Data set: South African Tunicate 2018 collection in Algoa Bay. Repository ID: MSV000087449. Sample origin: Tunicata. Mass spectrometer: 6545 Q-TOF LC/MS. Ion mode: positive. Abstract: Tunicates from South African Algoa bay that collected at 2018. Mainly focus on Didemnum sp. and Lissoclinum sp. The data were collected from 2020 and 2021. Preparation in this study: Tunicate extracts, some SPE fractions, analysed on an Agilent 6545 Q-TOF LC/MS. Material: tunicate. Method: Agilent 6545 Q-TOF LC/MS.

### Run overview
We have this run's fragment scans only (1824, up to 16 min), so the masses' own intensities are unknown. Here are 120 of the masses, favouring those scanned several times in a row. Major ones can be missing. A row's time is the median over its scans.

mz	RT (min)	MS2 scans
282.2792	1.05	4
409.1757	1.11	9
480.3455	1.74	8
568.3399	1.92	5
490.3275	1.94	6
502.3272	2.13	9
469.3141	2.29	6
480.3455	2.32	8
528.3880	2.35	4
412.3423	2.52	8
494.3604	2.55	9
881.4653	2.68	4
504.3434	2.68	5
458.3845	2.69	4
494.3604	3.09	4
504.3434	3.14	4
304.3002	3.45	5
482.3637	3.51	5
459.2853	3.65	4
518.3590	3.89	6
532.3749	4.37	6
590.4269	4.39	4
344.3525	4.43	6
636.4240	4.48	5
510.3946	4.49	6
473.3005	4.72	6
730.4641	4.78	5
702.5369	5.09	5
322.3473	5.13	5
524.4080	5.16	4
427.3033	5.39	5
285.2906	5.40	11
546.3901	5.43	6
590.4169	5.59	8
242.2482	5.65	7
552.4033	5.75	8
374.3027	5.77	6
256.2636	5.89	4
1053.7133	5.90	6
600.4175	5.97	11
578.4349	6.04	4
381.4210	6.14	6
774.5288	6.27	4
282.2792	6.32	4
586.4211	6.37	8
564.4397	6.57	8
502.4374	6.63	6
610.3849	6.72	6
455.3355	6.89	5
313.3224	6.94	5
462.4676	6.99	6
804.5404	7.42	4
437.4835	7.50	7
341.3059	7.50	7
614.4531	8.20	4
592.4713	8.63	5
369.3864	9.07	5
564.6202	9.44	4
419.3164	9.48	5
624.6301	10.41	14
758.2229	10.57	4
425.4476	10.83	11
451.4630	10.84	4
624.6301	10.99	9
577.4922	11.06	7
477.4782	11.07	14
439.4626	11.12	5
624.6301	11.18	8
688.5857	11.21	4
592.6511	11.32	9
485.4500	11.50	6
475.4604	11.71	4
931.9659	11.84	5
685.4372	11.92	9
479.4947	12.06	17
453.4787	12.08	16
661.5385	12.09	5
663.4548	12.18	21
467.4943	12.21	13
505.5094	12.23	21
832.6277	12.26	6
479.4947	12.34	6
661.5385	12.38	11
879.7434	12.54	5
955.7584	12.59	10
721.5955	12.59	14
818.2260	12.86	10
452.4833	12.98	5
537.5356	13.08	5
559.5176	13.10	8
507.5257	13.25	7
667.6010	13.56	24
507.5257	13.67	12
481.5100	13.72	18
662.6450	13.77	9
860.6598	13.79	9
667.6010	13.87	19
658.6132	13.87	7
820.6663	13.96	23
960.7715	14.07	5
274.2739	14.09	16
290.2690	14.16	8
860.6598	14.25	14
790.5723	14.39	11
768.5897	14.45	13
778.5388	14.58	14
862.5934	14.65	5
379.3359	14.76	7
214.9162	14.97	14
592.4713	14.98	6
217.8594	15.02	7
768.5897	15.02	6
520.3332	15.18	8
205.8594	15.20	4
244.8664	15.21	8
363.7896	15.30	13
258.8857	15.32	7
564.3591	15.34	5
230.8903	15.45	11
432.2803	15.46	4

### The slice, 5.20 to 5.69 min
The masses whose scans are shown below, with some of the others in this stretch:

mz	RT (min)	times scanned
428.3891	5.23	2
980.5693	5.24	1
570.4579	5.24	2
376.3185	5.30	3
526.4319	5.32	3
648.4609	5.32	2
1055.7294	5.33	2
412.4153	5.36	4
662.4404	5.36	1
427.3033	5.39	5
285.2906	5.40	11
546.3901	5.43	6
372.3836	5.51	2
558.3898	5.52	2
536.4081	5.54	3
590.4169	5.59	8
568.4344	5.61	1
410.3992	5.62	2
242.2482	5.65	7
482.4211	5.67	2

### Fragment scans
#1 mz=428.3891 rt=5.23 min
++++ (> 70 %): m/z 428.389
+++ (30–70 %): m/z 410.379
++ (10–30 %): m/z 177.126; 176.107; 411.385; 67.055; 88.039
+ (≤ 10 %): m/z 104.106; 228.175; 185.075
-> Ion formula probably C29H50NO+.

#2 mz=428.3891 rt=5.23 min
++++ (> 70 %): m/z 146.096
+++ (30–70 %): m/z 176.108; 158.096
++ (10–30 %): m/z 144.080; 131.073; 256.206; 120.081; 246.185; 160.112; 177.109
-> Ion formula probably C29H50NO+. (p = 0.86).
Chance of each structure for C29H49NO [M+H]+:
CCCC1C=C2NC(=O)CCC2(C)C2CCC3(C)C(C(C)CCCC(C)C)CCC3C12 0.10
other 0.90
Assigned peaks:
120.081 = C8H10N+
131.073 = C9H9N+•
146.096 = C10H12N+
158.096 = C11H12N+
160.112 = C11H14N+
176.108 = C11H14NO+
246.185 = C16H24NO+ (loss of C13H26)
256.206 = C18H26N+ (loss of C11H24O)

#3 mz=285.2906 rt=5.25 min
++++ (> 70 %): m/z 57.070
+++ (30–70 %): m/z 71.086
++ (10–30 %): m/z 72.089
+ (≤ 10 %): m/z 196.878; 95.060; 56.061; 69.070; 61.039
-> Likely formula C17H36N2O ([M+H]+, ion C17H37N2O+). (p = 0.90).
Chance of each structure for C17H36N2O [M+H]+:
N-[3-(Dimethylamino)propyl]dodecanamide, CCCCCCCCCCCC(=O)NCCCN(C)C 0.14
other 0.86
Assigned peaks:
57.070 = C4H9+
69.070 = C5H9+
71.086 = C5H11+

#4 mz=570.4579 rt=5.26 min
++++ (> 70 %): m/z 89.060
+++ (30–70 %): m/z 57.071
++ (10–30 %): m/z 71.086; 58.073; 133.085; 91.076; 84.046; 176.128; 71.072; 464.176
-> Likely formula C29H60O9 ([M+NH4]+, ion C29H64NO9+). (p = 0.75). Likely class: Organooxygen compounds.
Chance of each structure for C29H60O9 [M+NH4]+:
CCCCCCCCCCCCCOCCOCCOCCOCCOCCOCCOCCOCCO 0.20
other 0.80
Assigned peaks:
57.071 = C4H9+
71.086 = C5H11+
89.060 = C4H9O2+
91.076 = C4H11O2+
133.085 = C6H13O3+
176.128 = C8H18NO3+

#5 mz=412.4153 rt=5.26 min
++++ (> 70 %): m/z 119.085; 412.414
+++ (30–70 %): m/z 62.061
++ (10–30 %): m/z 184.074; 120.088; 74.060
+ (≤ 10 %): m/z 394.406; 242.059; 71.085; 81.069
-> NAE 24:0, C26H53NO2, [M+H]+; N-acylethanolamine by its class-specific fragments. Branching and the place of the chain on the backbone are not determined.
Assigned peaks:
62.061 = C2H8NO+
71.085 = C5H11+
74.060 = C3H8NO+
119.085 = C9H11+
394.406 = C26H52NO+ (loss of H2O)
412.414 = C26H54NO2+ precursor

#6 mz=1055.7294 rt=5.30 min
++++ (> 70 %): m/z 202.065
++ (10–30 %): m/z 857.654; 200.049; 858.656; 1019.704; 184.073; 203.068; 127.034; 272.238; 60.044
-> Mass differences fit 2 H2O to 1019.704. Low-mass fragments fit 60.044 C2H6NO+.

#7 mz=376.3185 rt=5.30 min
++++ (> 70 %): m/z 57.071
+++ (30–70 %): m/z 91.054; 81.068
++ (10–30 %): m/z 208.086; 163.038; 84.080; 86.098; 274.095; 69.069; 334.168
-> Low-mass fragments fit 91.054 C7H7+, 84.080 C5H10N+, 57.071 C4H9+. Often a marker: 91.054 (benzyl or tropylium), 84.080 (lysine or pipecolate immonium); isomers are possible.

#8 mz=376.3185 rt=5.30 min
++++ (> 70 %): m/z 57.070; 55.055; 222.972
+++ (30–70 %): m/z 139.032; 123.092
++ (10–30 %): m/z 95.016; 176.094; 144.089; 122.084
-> Low-mass fragments fit 57.070 C4H9+, 55.055 C4H7+.

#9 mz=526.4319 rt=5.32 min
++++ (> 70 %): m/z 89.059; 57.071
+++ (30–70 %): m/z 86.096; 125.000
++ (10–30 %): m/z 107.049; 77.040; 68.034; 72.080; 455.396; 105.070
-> Ion formula probably C27H60NO8+. A better scan would help confirm this. (p = 0.73).
Assigned peaks:
57.071 = C4H9+
105.070 = C8H9+
107.049 = C7H7O+

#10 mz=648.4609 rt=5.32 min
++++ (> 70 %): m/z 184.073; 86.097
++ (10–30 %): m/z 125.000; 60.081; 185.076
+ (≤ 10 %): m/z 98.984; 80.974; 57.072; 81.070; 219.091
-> [M+H]+ of PC 26:1, C34H66NO8P (rule-based lipid annotation). Only the total of carbons and double bonds is known.
Assigned peaks:
60.081 = C3H10N+
80.974 = H2O3P+
81.070 = C6H9+
86.097 = C5H12N+
98.984 = H4O4P+
125.000 = C2H6O4P+

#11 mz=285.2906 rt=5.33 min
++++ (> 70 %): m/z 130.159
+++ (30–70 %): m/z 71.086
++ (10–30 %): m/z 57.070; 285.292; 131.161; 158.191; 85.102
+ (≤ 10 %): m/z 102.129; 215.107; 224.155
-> Likely formula C17H36N2O ([M+H]+, ion C17H37N2O+). A better scan would help confirm this. (p = 0.78).
Chance of each structure for C17H36N2O [M+H]+:
1,3-dioctylurea, CCCCCCCCNC(=O)NCCCCCCCC 0.05
1-(2-ethylhexyl)-3-octylurea, CCCCCCCCNC(=O)NCC(CC)CCCC 0.03
1,3-bis(2-ethylhexyl)urea, CCCCC(CC)CNC(=O)NCC(CC)CCCC 0.03
other 0.89
Assigned peaks:
57.070 = C4H9+
71.086 = C5H11+
85.102 = C6H13+
102.129 = C6H16N+ (loss of C11H21NO)
130.159 = C8H20N+ (loss of C9H17NO)
158.191 = C10H24N+ (loss of C7H13NO)
285.292 = C17H37N2O+ precursor

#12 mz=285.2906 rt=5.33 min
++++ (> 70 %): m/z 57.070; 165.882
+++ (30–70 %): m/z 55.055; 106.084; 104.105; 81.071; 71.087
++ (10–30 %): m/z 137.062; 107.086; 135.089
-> Ion formula probably C17H37N2O+. A better scan would help confirm this.

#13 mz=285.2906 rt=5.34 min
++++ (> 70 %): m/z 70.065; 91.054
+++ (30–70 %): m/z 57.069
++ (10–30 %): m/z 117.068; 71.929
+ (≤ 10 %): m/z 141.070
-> Ion formula probably C17H37N2O+. (p = 0.51).
Chance of each structure for C17H36N2O [M+H]+:
5-amino-2-dodecylpiperidin-4-ol, CCCCCCCCCCCCC1CC(O)C(N)CN1 0.11
other 0.89
Assigned peaks:
57.069 = C4H9+
70.065 = C4H8N+
91.054 = C7H7+

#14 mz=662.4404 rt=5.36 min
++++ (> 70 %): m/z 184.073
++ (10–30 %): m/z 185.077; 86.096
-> Likely the lipid PS O-28:2 (C34H64NO9P, [M+H]+). (p = 0.72).
Assigned peaks:
86.096 = C5H12N+

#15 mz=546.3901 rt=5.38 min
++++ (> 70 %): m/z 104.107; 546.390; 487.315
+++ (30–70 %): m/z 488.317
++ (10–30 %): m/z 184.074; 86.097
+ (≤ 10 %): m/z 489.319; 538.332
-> Likely formula C27H58NO6P ([M+Na]+, ion C27H58NNaO6P+). (p = 0.96). Likely class: Glycerophospholipids.
Chance of each structure for C27H58NO6P [M+Na]+:
Edelfosine, CCCCCCCCCCCCCCCCCCOCC(COP(=O)([O-])OCC[N+](C)(C)C)OC 0.46
other 0.54
Assigned peaks:
86.097 = C5H12N+
104.107 = C5H14NO+
487.315 = C24H49NaO6P+ (loss of C3H9N)
546.390 = C27H58NNaO6P+ precursor

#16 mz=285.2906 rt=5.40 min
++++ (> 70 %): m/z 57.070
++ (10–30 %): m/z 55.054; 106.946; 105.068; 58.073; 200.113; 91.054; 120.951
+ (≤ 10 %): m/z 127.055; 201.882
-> Likely formula C17H36N2O ([M+H]+, ion C17H37N2O+). (p = 0.93).
Assigned peaks:
55.054 = C4H7+
57.070 = C4H9+
91.054 = C7H7+

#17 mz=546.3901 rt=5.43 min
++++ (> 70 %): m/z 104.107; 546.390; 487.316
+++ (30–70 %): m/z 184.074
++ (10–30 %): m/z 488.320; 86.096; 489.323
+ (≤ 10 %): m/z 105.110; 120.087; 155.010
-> Likely formula C27H58NO6P ([M+Na]+, ion C27H58NNaO6P+). (p = 0.96). Likely class: Glycerophospholipids.
Chance of each structure for C27H58NO6P [M+Na]+:
Edelfosine, CCCCCCCCCCCCCCCCCCOCC(COP(=O)([O-])OCC[N+](C)(C)C)OC 0.46
other 0.54
Assigned peaks:
86.096 = C5H12N+
104.107 = C5H14NO+
487.316 = C24H49NaO6P+ (loss of C3H9N)
546.390 = C27H58NNaO6P+ precursor

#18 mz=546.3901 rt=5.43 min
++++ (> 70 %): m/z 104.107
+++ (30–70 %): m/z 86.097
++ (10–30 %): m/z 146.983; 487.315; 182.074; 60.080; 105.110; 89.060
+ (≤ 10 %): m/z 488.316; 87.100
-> Likely formula C27H58NO6P ([M+Na]+, ion C27H58NNaO6P+). (p = 0.92). Likely class: Glycerophospholipids.
Chance of each structure for C27H58NO6P [M+Na]+:
Edelfosine, CCCCCCCCCCCCCCCCCCOCC(COP(=O)([O-])OCC[N+](C)(C)C)OC 0.47
PC(O-1:0/O-18:0), CCCCCCCCCCCCCCCCCCOC(COC)COP(=O)([O-])OCC[N+](C)(C)C 0.04
other 0.49
Assigned peaks:
60.080 = C3H10N+
86.097 = C5H12N+
104.107 = C5H14NO+
146.983 = C2H5NaO4P+
487.315 = C24H49NaO6P+ (loss of C3H9N)

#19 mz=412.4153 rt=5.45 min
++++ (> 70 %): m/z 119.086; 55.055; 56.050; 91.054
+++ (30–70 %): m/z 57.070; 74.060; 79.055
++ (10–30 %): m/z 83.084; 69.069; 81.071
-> Likely formula C26H53NO2 ([M+H]+, ion C26H54NO2+). A better scan would help confirm this. (p = 0.84).
Assigned peaks:
55.055 = C4H7+
56.050 = C3H6N+
57.070 = C4H9+
69.069 = C5H9+
74.060 = C3H8NO+
79.055 = C6H7+
81.071 = C6H9+
91.054 = C7H7+
119.086 = C9H11+

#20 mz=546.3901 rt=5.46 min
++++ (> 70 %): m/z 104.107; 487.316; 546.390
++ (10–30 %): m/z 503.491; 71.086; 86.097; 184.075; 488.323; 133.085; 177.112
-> Likely formula C27H58NO6P ([M+Na]+, ion C27H58NNaO6P+). (p = 0.92). Likely class: Glycerophospholipids.
Chance of each structure for C27H58NO6P [M+Na]+:
Edelfosine, CCCCCCCCCCCCCCCCCCOCC(COP(=O)([O-])OCC[N+](C)(C)C)OC 0.46
other 0.54
Assigned peaks:
71.086 = C5H11+
86.097 = C5H12N+
104.107 = C5H14NO+
487.316 = C24H49NaO6P+ (loss of C3H9N)
546.390 = C27H58NNaO6P+ precursor

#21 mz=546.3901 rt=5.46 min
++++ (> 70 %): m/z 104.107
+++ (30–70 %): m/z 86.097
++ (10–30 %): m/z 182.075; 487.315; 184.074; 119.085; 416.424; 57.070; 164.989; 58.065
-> Likely formula C27H58NO6P ([M+Na]+, ion C27H58NNaO6P+). (p = 0.90). Likely class: Glycerophospholipids.
Chance of each structure for C27H58NO6P [M+Na]+:
Edelfosine, CCCCCCCCCCCCCCCCCCOCC(COP(=O)([O-])OCC[N+](C)(C)C)OC 0.46
other 0.54
Assigned peaks:
57.070 = C4H9+
58.065 = C3H8N+
86.097 = C5H12N+
104.107 = C5H14NO+
119.085 = C9H11+
487.315 = C24H49NaO6P+ (loss of C3H9N)

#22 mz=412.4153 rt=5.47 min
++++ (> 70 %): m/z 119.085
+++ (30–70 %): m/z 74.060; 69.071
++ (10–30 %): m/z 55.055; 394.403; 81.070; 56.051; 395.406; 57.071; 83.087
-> Likely formula C26H53NO2 ([M+H]+, ion C26H54NO2+). A better scan would help confirm this. (p = 0.85).
Assigned peaks:
55.055 = C4H7+
69.071 = C5H9+
74.060 = C3H8NO+
81.070 = C6H9+
119.085 = C9H11+
394.403 = C26H52NO+ (loss of H2O)

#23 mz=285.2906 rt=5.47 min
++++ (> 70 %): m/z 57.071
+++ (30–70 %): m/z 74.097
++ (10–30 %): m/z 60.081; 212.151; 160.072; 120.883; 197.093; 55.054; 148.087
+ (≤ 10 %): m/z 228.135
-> Ion formula probably C17H37N2O+.

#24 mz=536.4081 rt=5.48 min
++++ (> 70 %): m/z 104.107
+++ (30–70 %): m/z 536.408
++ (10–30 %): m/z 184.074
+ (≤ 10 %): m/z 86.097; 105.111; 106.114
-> Likely formula C28H58NO6P ([M+H]+, ion C28H59NO6P+). (p = 0.85). Likely class: Glycerophospholipids. A better scan would help confirm this.
Chance of each structure for C28H58NO6P [M+H]+:
CCCCCCCCCCCCCCCCCCOCC(CP(=O)([O-])OCC[N+](C)(C)C)OC(C)=O 0.05
CCCCCCCCCCCCC=CCCCCCOCC(COP(=O)([O-])OCC[N+](C)(C)C)OC 0.05
other 0.90
Assigned peaks:
86.097 = C5H12N+
104.107 = C5H14NO+
536.408 = C28H59NO6P+ precursor

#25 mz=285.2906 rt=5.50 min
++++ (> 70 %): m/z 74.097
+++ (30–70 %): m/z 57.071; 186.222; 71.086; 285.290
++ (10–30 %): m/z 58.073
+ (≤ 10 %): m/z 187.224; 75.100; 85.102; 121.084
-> Likely formula C17H36N2O ([M+H]+, ion C17H37N2O+). (p = 0.97). Likely class: Organic carbonic acids and derivatives.
Chance of each structure for C17H36N2O [M+H]+:
1-butyl-3-dodecylurea, CCCCCCCCCCCCNC(=O)NCCCC 0.19
other 0.81
Assigned peaks:
57.071 = C4H9+
71.086 = C5H11+
74.097 = C4H12N+
85.102 = C6H13+
186.222 = C12H28N+ (loss of C5H9NO)
285.290 = C17H37N2O+ precursor

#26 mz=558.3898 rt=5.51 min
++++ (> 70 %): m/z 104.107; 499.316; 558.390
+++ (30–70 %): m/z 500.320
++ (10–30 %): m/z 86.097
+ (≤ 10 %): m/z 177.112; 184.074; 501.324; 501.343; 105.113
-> Comes out with scan 24, and together they fit one molecule, C28H58NO6P, as [M+H]+ there and [M+Na]+ here. That would make the ion C28H58NNaO6P+.
Assigned peaks:
86.097 = C5H12N+
104.107 = C5H14NO+
499.316 = C25H49NaO6P+ (loss of C3H9N)
558.390 = C28H58NNaO6P+ precursor

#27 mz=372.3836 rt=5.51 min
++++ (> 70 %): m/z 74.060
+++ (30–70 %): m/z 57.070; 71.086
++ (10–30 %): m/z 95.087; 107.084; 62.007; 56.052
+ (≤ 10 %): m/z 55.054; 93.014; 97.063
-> Ion formula probably C23H50NO2+. A better scan would help confirm this. (p = 0.77).
Assigned peaks:
55.054 = C4H7+
57.070 = C4H9+
71.086 = C5H11+
74.060 = C3H8NO+

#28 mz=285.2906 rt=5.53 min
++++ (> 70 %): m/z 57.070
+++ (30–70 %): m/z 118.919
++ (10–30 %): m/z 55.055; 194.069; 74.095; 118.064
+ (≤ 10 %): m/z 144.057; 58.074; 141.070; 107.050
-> Ion formula probably C17H37N2O+. (p = 0.63).
Assigned peaks:
55.055 = C4H7+
57.070 = C4H9+

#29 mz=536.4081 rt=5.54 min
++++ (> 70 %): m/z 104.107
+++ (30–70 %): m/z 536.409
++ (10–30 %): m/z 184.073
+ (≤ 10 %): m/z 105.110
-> Likely the lipid LPC O-20:1 (C28H58NO6P, [M+H]+). (p = 0.86).
Assigned peaks:
104.107 = C5H14NO+
536.409 = C28H59NO6P+ precursor

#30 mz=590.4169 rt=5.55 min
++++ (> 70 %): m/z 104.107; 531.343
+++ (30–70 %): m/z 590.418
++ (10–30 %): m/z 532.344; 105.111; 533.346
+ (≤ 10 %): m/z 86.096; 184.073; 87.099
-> Likely formula C29H62NO7P ([M+Na]+, ion C29H62NNaO7P+). (p = 0.88). Likely class: Glycerophospholipids.
Chance of each structure:
CCCCCCCCCCCCCCCCCCC(COCC(O)COP(=O)([O-])OCC[N+](C)(C)C)OC as [M+Na]+ (in silico) 0.09
CCCCCCCCCCCCCCCCCCOCC(OC)C(COP(=O)(O)OCC[N+](C)(C)C)OC as [M+Na]+ 0.07
other 0.84
Assigned peaks:
86.096 = C5H12N+
104.107 = C5H14NO+
531.343 = C26H53NaO7P+ (loss of C3H9N)
590.418 = C29H62NNaO7P+ precursor

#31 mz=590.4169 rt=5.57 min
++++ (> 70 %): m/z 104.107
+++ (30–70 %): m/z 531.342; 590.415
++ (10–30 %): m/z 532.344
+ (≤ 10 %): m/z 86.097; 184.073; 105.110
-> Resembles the [M+Na]+ spectrum of LPC O-18:0 (m/z 532.3737); the precursor differs by +C3H6O. Ion C29H62NNaO7P+, neutral C29H62NO7P. Treat the relationship as a lead only.
Assigned peaks:
86.097 = C5H12N+
104.107 = C5H14NO+
531.342 = C26H53NaO7P+ (loss of C3H9N)
590.415 = C29H62NNaO7P+ precursor

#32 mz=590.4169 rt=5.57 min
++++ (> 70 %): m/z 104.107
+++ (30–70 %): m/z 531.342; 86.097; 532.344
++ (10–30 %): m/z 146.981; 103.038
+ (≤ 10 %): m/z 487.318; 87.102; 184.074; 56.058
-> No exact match. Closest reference: LPC O-18:0 ([M+Na]+ 532.3737), shifted by +58.0419 (+C3H6O). Likely C29H62NO7P, observed as [M+Na]+. The scaffold is a hypothesis.
Assigned peaks:
86.097 = C5H12N+
104.107 = C5H14NO+
146.981 = C2H5NaO4P+
531.342 = C26H53NaO7P+ (loss of C3H9N)

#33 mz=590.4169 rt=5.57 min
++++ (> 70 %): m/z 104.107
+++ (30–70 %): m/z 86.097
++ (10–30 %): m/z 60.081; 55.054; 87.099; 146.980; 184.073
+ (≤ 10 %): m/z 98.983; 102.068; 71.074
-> Likely formula C29H62NO7P ([M+Na]+, ion C29H62NNaO7P+). (p = 0.83). Likely class: Glycerophospholipids. A better scan would help confirm this.
Chance of each structure:
CCCCCCCCCCCCCCCCCCC(COCC(O)COP(=O)([O-])OCC[N+](C)(C)C)OC as [M+Na]+ (in silico) 0.07
CCCCCCCCCCCCCCCCCCOCC(OC)C(COP(=O)(O)OCC[N+](C)(C)C)OC as [M+Na]+ 0.06
other 0.87
Assigned peaks:
55.054 = C4H7+
60.081 = C3H10N+
86.097 = C5H12N+
104.107 = C5H14NO+

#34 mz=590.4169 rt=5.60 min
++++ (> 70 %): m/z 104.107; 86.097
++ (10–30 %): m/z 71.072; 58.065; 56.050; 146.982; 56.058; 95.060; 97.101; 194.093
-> Likely formula C29H62NO7P ([M+Na]+, ion C29H62NNaO7P+). (p = 0.83). Likely class: Glycerophospholipids. A better scan would help confirm this.
Chance of each structure:
CCCCCCCCCCCCCCCCCCC(COCC(O)COP(=O)([O-])OCC[N+](C)(C)C)OC as [M+Na]+ (in silico) 0.07
CCCCCCCCCCCCCCCCCCOCC(OC)C(COP(=O)(O)OCC[N+](C)(C)C)OC as [M+Na]+ 0.06
other 0.87
Assigned peaks:
56.050 = C3H6N+
58.065 = C3H8N+
86.097 = C5H12N+
97.101 = C7H13+
104.107 = C5H14NO+
146.982 = C2H5NaO4P+

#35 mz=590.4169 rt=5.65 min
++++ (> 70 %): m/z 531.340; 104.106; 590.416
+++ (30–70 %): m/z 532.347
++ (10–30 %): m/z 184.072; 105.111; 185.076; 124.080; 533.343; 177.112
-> Likely formula C29H62NO7P ([M+Na]+, ion C29H62NNaO7P+). (p = 0.79). Likely class: Glycerophospholipids. This ion alone may not settle the call.
Assigned peaks:
104.106 = C5H14NO+
531.340 = C26H53NaO7P+ (loss of C3H9N)
590.416 = C29H62NNaO7P+ precursor

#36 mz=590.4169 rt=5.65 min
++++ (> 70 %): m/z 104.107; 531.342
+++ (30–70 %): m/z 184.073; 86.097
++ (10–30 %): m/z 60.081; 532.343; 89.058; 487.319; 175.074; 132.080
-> Likely formula C29H62NO7P ([M+Na]+, ion C29H62NNaO7P+). (p = 0.83). Likely class: Glycerophospholipids. A better scan would help confirm this.
Chance of each structure:
CCCCCCCCCCCCCCCCCCC(COCC(O)COP(=O)([O-])OCC[N+](C)(C)C)OC as [M+Na]+ (in silico) 0.07
CCCCCCCCCCCCCCCCCCOCC(OC)C(COP(=O)(O)OCC[N+](C)(C)C)OC as [M+Na]+ 0.06
other 0.87
Assigned peaks:
60.081 = C3H10N+
86.097 = C5H12N+
104.107 = C5H14NO+
132.080 = C9H10N+
531.342 = C26H53NaO7P+ (loss of C3H9N)

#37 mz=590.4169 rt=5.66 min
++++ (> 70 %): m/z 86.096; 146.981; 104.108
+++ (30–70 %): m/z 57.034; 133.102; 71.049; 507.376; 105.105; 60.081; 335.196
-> Likely formula C29H62NO7P ([M+Na]+, ion C29H62NNaO7P+). (p = 0.83). Likely class: Glycerophospholipids. A better scan would help confirm this.
Chance of each structure:
CCCCCCCCCCCCCCCCCCC(COCC(O)COP(=O)([O-])OCC[N+](C)(C)C)OC as [M+Na]+ (in silico) 0.07
CCCCCCCCCCCCCCCCCCOCC(OC)C(COP(=O)(O)OCC[N+](C)(C)C)OC as [M+Na]+ 0.06
other 0.87
Assigned peaks:
57.034 = C3H5O+
60.081 = C3H10N+
71.049 = C4H7O+
86.096 = C5H12N+
104.108 = C5H14NO+
133.102 = C10H13+
146.981 = C2H5NaO4P+
335.196 = C14H33NaO5P+

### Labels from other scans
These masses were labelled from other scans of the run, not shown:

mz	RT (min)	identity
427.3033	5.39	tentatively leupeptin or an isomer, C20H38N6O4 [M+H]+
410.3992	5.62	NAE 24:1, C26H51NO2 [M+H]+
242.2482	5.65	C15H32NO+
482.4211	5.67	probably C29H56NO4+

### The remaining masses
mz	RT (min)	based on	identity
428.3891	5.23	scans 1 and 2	tentatively C29H50NO+
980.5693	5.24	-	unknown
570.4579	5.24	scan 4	probably C29H60O9 [M+NH4]+
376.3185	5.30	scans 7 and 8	unknown
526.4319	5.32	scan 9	tentatively C27H60NO8+
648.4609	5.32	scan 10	PC 26:1, C34H66NO8P [M+H]+
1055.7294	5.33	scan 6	unknown
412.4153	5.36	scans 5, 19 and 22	NAE 24:0, C26H53NO2 [M+H]+
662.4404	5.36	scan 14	likely PS O-28:2, C34H64NO9P [M+H]+
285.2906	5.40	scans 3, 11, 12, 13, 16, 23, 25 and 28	probably C17H36N2O [M+H]+
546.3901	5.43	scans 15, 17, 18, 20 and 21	probably C27H58NO6P [M+Na]+
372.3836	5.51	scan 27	tentatively C23H50NO2+
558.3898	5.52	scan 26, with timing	probably [M+Na]+ of the molecule that gives 536.4081 (likely LPC O-20:1)
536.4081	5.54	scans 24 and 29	likely LPC O-20:1, C28H58NO6P [M+H]+
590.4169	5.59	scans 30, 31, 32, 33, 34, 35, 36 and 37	probably C29H62NO7P [M+Na]+
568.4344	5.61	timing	probably [M+H]+ of the molecule that gives 590.4169 (C29H62NO7P)

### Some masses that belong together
- At 5.54 min, 2 masses probably come from one molecule, likely LPC O-20:1 (C28H58NO6P): 536.4081 [M+H]+ and 558.3898 [M+Na]+.
- At 5.59 min, 2 masses probably come from one molecule, C29H62NO7P: 590.4169 [M+Na]+ and 568.4344 [M+H]+.